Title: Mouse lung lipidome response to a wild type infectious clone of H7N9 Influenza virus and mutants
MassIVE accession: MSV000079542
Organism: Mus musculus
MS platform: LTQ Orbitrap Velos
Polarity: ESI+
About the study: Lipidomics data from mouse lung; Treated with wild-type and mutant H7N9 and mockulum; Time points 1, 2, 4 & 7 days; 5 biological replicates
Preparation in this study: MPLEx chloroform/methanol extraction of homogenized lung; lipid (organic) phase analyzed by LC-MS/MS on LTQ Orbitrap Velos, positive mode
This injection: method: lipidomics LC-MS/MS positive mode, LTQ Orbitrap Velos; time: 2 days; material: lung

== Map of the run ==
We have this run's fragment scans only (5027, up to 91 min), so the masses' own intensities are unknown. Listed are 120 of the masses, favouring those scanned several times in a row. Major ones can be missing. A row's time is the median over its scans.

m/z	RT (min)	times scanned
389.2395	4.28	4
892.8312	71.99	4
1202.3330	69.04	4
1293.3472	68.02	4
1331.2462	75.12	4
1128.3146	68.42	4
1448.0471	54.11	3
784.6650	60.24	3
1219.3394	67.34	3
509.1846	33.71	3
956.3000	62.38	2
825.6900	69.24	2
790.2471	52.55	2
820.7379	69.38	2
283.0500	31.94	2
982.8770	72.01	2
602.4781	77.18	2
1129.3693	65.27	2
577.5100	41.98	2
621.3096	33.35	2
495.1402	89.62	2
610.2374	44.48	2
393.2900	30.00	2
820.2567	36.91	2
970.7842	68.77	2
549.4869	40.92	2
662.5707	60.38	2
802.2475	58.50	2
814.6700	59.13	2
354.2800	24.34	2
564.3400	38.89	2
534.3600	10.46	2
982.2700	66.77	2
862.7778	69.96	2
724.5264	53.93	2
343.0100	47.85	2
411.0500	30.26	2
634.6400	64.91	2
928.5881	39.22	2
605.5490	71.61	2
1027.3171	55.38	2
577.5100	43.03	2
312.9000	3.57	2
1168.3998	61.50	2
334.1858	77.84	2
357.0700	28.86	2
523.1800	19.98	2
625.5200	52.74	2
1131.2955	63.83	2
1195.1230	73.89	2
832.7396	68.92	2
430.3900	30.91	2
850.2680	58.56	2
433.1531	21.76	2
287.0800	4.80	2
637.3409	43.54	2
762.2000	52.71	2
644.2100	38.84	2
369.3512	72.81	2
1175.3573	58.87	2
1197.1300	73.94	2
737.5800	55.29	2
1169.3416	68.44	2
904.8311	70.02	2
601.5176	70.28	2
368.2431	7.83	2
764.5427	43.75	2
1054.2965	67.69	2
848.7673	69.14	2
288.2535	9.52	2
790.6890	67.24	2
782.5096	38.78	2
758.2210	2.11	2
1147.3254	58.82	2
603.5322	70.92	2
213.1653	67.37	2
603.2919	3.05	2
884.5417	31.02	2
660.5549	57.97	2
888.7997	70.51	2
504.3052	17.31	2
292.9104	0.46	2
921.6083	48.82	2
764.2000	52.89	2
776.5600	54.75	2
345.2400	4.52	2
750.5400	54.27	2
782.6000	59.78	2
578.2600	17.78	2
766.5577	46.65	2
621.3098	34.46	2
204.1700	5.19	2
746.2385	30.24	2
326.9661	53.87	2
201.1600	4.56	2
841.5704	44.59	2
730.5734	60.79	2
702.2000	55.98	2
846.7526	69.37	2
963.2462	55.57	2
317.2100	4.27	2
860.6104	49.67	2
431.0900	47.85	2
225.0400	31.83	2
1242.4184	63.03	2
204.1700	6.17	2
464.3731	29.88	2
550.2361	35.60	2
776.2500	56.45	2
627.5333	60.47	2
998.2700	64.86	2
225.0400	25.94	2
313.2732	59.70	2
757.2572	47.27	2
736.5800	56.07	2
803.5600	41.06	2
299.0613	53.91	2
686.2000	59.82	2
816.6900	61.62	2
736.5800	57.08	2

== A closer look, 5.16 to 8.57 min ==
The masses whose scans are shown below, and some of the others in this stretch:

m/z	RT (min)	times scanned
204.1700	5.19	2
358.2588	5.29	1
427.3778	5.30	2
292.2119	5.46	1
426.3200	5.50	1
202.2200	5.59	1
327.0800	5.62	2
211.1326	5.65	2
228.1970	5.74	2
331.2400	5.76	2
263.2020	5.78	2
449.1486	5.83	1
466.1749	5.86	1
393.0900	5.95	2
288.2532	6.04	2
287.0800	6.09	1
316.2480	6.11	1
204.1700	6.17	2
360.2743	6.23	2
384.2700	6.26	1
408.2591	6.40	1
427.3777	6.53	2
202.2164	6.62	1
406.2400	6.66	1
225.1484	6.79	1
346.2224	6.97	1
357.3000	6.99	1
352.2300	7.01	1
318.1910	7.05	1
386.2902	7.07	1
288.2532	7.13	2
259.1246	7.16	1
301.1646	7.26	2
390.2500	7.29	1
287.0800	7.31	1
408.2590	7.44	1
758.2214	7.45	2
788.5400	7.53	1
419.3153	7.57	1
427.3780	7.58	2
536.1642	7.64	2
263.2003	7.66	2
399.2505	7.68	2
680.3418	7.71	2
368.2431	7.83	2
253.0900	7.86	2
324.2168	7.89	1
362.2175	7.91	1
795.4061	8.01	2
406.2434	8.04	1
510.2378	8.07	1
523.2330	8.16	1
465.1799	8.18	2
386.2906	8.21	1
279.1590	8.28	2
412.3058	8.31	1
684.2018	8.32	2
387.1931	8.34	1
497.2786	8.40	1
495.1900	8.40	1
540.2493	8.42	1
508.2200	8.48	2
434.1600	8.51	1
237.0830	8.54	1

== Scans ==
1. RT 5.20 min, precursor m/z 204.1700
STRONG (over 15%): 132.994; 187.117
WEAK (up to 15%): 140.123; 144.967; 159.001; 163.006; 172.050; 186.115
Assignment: Composition C9H22N3O2+; not identified further. This scan alone may not settle the call. Much of the strong signal is not assigned to this ion.

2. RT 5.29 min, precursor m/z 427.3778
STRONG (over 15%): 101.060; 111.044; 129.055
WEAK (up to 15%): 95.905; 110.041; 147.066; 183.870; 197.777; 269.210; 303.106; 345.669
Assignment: Ion C26H51O4+, likely [M+H]+ of C26H50O4; structure open.
Ranked candidates for C26H50O4 [M+H]+:
- 0.21 bis(8-methylnonyl) hexanedioate, CC(C)CCCCCCCOC(=O)CCCCC(=O)OCCCCCCCC(C)C
- 0.08 didecyl hexanedioate, CCCCCCCCCCOC(=O)CCCCC(=O)OCCCCCCCCCC
- 0.03 bis(5-methyl-2-propan-2-ylhexyl) hexanedioate, CC(C)CCC(COC(=O)CCCCC(=O)OCC(CCC(C)C)C(C)C)C(C)C
- 0.68 something else
Peaks:
- 129.055 = C6H9O3+
- 111.044 = C6H7O2+
- 101.060 = C5H9O2+

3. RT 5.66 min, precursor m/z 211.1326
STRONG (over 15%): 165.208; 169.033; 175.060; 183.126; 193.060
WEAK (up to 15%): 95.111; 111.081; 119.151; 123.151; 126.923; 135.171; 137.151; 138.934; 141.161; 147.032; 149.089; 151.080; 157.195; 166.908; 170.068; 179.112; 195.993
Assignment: Composition C12H19O3+; not identified further. This scan alone may not settle the call. Much of the strong signal is not assigned to this ion.

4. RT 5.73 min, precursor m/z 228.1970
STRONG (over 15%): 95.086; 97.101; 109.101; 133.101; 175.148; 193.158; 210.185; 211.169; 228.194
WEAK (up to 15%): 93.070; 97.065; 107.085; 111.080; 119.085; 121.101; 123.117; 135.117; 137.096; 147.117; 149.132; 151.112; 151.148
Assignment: Fragments with one fitting formula: 151.148 C11H19+, 123.117 C9H15+, 111.080 C7H11O+, 109.101 C8H13+, 97.101 C7H13+, 97.065 C6H9O+, 95.086 C7H11+. No formula scored well. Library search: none.

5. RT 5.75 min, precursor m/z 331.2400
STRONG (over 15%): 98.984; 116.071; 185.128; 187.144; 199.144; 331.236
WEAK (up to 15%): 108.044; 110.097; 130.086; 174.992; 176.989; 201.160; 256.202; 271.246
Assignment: Fragments with one fitting formula: 130.086 C6H12NO2+, 116.071 C5H10NO2+, 110.097 C7H12N+. No formula scored well. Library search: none.

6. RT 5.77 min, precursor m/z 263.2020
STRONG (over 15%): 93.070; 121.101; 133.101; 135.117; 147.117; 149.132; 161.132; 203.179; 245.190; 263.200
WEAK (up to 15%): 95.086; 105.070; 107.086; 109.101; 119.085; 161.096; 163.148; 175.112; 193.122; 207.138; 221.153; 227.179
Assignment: Fragments with one fitting formula: 163.148 C12H19+, 161.132 C12H17+, 149.132 C11H17+, 147.117 C11H15+, 135.117 C10H15+, 133.101 C10H13+, 121.101 C9H13+, 119.085 C9H11+, 109.101 C8H13+, 107.086 C8H11+, 105.070 C8H9+, 95.086 C7H11+, 93.070 C7H9+. No formula scored well. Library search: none.

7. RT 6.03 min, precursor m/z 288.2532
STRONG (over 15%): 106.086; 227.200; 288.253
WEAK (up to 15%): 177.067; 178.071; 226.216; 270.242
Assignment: [M+H]+ of C16H33NO3; probably Lauryl diethanolamide, CCCCCCCCCCCC(=O)N(CCO)CCO or a near isomer.
Ranked candidates for C16H33NO3 [M+H]+:
- 0.43 Lauryl diethanolamide, CCCCCCCCCCCC(=O)N(CCO)CCO
- 0.57 something else
Peaks:
- 288.253 = C16H34NO3+ (precursor)
- 227.200 = C14H27O2+
- 106.086 = C4H12NO2+

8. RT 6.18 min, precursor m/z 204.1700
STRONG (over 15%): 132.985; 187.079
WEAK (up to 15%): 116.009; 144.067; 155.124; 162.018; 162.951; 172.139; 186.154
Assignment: Composition C9H22N3O2+; not identified further. This scan alone may not settle the call. Much of the strong signal is not assigned to this ion.

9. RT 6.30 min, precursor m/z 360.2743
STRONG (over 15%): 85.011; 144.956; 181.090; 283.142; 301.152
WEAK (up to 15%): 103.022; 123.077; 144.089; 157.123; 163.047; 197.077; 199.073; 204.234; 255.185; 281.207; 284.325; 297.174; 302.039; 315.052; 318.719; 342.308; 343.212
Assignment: Composition C19H38NO5+; not identified further. This scan alone may not settle the call. Much of the strong signal is not assigned to this ion.

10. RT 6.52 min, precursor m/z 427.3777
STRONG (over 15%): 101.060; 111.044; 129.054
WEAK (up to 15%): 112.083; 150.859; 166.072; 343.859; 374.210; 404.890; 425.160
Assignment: Ion C26H51O4+, likely [M+H]+ of C26H50O4; structure open.
Ranked candidates for C26H50O4 [M+H]+:
- 0.21 bis(8-methylnonyl) hexanedioate, CC(C)CCCCCCCOC(=O)CCCCC(=O)OCCCCCCCC(C)C
- 0.08 didecyl hexanedioate, CCCCCCCCCCOC(=O)CCCCC(=O)OCCCCCCCCCC
- 0.03 bis(5-methyl-2-propan-2-ylhexyl) hexanedioate, CC(C)CCC(COC(=O)CCCCC(=O)OCC(CCC(C)C)C(C)C)C(C)C
- 0.68 something else
Peaks:
- 129.054 = C6H9O3+
- 111.044 = C6H7O2+
- 101.060 = C5H9O2+

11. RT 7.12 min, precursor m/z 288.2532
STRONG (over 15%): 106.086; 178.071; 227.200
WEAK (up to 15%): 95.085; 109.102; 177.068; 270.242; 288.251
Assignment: [M+H]+ of C16H33NO3; probably Lauryl diethanolamide, CCCCCCCCCCCC(=O)N(CCO)CCO or a near isomer.
Ranked candidates for C16H33NO3 [M+H]+:
- 0.43 Lauryl diethanolamide, CCCCCCCCCCCC(=O)N(CCO)CCO
- 0.57 something else
Peaks:
- 288.251 = C16H34NO3+ (precursor)
- 227.200 = C14H27O2+
- 106.086 = C4H12NO2+

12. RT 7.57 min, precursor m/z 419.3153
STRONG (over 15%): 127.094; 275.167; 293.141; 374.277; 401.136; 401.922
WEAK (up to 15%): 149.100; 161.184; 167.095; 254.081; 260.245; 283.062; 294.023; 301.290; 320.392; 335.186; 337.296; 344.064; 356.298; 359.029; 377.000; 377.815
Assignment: Tentative composition C26H43O4+. Much of the strong signal is not assigned to this ion.

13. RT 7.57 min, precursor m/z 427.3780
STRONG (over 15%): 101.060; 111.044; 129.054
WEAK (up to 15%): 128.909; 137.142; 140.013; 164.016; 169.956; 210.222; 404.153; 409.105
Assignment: Ion C26H51O4+, likely [M+H]+ of C26H50O4; structure open. Likely class: Fatty Acyls.
Ranked candidates for C26H50O4 [M+H]+:
- 0.21 bis(8-methylnonyl) hexanedioate, CC(C)CCCCCCCOC(=O)CCCCC(=O)OCCCCCCCC(C)C
- 0.08 didecyl hexanedioate, CCCCCCCCCCOC(=O)CCCCC(=O)OCCCCCCCCCC
- 0.03 bis(5-methyl-2-propan-2-ylhexyl) hexanedioate, CC(C)CCC(COC(=O)CCCCC(=O)OCC(CCC(C)C)C(C)C)C(C)C
- 0.68 something else
Peaks:
- 129.054 = C6H9O3+
- 111.044 = C6H7O2+
- 101.060 = C5H9O2+

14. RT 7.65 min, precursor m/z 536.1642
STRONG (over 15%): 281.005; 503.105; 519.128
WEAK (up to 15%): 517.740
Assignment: Likely siloxane background ion. This scan alone may not settle the call.

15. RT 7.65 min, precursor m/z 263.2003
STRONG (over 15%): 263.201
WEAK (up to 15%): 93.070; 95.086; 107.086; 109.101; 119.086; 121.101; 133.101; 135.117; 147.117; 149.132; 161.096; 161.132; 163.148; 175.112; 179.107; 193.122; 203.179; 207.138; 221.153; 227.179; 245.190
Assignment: Composition C17H27O2+; not identified further.
Peaks:
- 263.201 = C17H27O2+ (precursor)
- 245.190 = C17H25O+
- 227.179 = C17H23+
- 221.153 = C14H21O2+
- 207.138 = C13H19O2+
- 203.179 = C15H23+
- 193.122 = C12H17O2+
- 179.107 = C11H15O2+
- 175.112 = C12H15O+
- 163.148 = C12H19+
- 161.132 = C12H17+
- 161.096 = C11H13O+
- 149.132 = C11H17+
- 147.117 = C11H15+
- 135.117 = C10H15+
- 133.101 = C10H13+
- 121.101 = C9H13+
- 119.086 = C9H11+
- 109.101 = C8H13+
- 107.086 = C8H11+
- 95.086 = C7H11+
- 93.070 = C7H9+

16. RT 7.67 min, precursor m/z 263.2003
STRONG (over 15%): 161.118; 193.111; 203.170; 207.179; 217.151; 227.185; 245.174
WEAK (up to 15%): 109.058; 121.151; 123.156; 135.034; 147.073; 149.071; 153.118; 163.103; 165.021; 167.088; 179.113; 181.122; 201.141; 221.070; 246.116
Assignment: Composition C17H27O2+; not identified further. This scan alone may not settle the call. Much of the strong signal is not assigned to this ion.

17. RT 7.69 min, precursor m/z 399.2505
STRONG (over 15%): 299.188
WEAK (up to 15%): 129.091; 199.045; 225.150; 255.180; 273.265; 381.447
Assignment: Composition C18H40O7P+; not identified further. This scan alone may not settle the call. Much of the strong signal is not assigned to this ion.

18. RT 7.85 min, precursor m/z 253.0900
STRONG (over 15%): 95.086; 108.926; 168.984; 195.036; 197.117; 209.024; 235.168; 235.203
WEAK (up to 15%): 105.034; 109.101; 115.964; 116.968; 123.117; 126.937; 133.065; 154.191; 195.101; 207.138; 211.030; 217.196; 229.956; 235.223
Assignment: Fragments with one fitting formula: 123.117 C9H15+, 109.101 C8H13+, 95.086 C7H11+. No formula scored well. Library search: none.

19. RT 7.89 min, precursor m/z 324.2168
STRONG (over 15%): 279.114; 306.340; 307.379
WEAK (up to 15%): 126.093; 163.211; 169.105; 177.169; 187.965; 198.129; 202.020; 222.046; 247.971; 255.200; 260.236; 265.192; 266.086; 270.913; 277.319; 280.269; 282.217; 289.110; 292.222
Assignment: Tentative composition C18H30NO4+. Much of the strong signal is not assigned to this ion.

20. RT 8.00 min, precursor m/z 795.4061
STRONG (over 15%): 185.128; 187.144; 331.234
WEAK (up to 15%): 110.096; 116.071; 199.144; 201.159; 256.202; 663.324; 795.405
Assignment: Fragments with one fitting formula: 116.071 C5H10NO2+, 110.096 C7H12N+. No formula scored well. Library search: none.

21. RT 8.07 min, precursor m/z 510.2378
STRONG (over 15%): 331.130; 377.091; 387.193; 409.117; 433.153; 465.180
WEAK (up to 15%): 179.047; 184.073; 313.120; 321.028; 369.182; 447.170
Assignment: Neutral losses: C2H7N to 465.180. Ranked ion formulas (unconfirmed): C31H32N3O4+, score 0.40. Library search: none.

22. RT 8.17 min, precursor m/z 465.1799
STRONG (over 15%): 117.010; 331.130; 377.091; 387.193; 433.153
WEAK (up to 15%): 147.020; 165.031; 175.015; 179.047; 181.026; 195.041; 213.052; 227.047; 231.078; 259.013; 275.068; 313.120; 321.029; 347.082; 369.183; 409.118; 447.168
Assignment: Neutral losses: CH4O to 433.153. Ranked ion formulas (unconfirmed): C20H35O8P2+, score 0.53. The first would be C20H34O8P2 as [M+H]+. Under C20H35O8P2+: peaks explained: 447.168 C20H33O7P2+, 433.153 C19H31O7P2+, 377.091 C15H23O7P2+, 369.183 C19H30O5P+, 321.029 C11H15O7P2+, 313.120 C15H22O5P+, 259.013 C6H13O7P2+, 231.078 C10H16O4P+, 195.041 C6H12O5P+, 181.026 C5H10O5P+, 175.015 C6H8O4P+, 165.031 C5H10O4P+, 147.020 C5H8O3P+. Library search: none.

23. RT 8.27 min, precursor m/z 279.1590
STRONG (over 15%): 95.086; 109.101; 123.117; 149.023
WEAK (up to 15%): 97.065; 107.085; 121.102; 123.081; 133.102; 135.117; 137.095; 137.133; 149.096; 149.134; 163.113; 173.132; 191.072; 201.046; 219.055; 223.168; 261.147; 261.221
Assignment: Ion C16H23O4+, likely [M+H]+ of C16H22O4; structure open.
Ranked candidates for C16H22O4 [M+H]+:
- 0.20 Dibutyl phthalate, CCCCOC(=O)c1ccccc1C(=O)OCCCC
- 0.11 Diisobutyl phthalate, CC(C)COC(=O)c1ccccc1C(=O)OCC(C)C
- 0.06 MEHP, CCCCC(CC)COC(=O)c1ccccc1C(=O)O
- 0.04 Octyl hydrogen phthalate, CCCCCCCCOC(=O)c1ccccc1C(=O)O
- 0.59 something else
Peaks:
- 223.168 = C14H23O2+
- 173.132 = C13H17+
- 163.113 = C11H15O+
- 149.096 = C10H13O+
- 149.023 = C8H5O3+
- 137.133 = C10H17+
- 137.095 = C9H13O+
- 135.117 = C10H15+
- 133.102 = C10H13+
- 123.117 = C9H15+
- 123.081 = C8H11O+
- 121.102 = C9H13+
- 109.101 = C8H13+
- 107.085 = C8H11+
- 97.065 = C6H9O+
- 95.086 = C7H11+

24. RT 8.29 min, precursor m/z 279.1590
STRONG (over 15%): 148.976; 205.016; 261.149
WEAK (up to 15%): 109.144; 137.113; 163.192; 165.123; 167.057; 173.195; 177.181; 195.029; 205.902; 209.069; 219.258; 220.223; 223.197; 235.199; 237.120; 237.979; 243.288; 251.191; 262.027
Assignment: Composition C16H23O4+; not identified further. This scan alone may not settle the call. Much of the strong signal is not assigned to this ion.

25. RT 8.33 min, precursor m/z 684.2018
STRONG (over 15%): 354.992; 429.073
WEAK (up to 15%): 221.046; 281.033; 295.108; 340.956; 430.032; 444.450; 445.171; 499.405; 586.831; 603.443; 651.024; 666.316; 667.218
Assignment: Likely siloxane background ion. This scan alone may not settle the call.

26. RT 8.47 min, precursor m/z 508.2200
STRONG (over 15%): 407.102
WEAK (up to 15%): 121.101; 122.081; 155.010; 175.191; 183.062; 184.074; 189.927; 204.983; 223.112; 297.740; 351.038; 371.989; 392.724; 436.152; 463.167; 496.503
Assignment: Fragments with one fitting formula: 122.081 C4H12NO3+. Ranked ion formulas (unconfirmed): C29H31N3NaO4+, score 0.12. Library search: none.

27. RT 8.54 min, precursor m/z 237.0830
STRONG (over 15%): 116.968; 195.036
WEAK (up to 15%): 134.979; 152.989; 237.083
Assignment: Likely inorganic or metal-containing ion.

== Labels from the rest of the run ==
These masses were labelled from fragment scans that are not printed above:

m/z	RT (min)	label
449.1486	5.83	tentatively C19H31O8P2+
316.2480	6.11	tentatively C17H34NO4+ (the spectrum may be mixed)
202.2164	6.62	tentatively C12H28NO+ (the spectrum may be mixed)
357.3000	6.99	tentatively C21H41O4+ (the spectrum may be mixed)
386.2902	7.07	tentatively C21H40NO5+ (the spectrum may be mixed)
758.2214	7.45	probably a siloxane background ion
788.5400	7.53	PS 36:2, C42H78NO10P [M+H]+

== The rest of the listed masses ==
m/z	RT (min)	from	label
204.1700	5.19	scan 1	probably C9H22N3O2+ (the spectrum may be mixed)
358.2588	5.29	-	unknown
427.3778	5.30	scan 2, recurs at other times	probably C26H50O4 [M+H]+ (perhaps background, or a peak's tail)
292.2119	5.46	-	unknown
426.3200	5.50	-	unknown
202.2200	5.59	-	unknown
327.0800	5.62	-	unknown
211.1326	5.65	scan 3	probably C12H19O3+ (the spectrum may be mixed)
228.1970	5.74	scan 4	unknown
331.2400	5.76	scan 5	unknown
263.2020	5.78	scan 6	unknown
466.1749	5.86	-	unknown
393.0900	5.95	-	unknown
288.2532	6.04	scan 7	likely Lauryl diethanolamide or an isomer, C16H33NO3 [M+H]+, usually a lab contaminant
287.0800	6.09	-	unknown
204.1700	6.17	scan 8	probably C9H22N3O2+ (the spectrum may be mixed)
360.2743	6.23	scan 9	probably C19H38NO5+ (the spectrum may be mixed)
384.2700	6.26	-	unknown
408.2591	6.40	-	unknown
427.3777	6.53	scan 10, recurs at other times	probably C26H50O4 [M+H]+ (perhaps background, or a peak's tail)
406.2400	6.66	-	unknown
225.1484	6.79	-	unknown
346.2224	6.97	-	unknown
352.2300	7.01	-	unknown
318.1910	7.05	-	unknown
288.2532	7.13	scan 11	likely Lauryl diethanolamide or an isomer, C16H33NO3 [M+H]+, usually a lab contaminant
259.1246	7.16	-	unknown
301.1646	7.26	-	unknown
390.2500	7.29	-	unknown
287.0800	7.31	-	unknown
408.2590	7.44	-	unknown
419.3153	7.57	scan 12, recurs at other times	tentatively C26H43O4+ (the spectrum may be mixed) (perhaps background, or a peak's tail)
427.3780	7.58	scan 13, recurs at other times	probably C26H50O4 [M+H]+ (perhaps background, or a peak's tail)
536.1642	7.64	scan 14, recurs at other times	probably a siloxane background ion (perhaps background, or a peak's tail)
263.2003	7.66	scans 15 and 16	C17H27O2+
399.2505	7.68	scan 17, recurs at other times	probably C18H40O7P+ (the spectrum may be mixed) (perhaps background, or a peak's tail)
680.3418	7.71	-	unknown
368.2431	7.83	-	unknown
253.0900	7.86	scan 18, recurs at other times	unknown (perhaps background, or a peak's tail)
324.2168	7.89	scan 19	tentatively C18H30NO4+ (the spectrum may be mixed)
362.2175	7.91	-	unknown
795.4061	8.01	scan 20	unknown
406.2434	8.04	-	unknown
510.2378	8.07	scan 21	unknown
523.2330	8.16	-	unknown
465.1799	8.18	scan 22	unknown
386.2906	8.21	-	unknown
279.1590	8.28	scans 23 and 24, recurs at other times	probably C16H22O4 [M+H]+ (perhaps background, or a peak's tail)
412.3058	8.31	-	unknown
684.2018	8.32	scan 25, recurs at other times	probably a siloxane background ion (perhaps background, or a peak's tail)
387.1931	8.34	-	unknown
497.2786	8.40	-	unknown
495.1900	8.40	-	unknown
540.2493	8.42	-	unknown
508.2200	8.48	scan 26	unknown
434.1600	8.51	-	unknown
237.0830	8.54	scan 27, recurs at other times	probably an inorganic or metal-containing ion (perhaps background, or a peak's tail)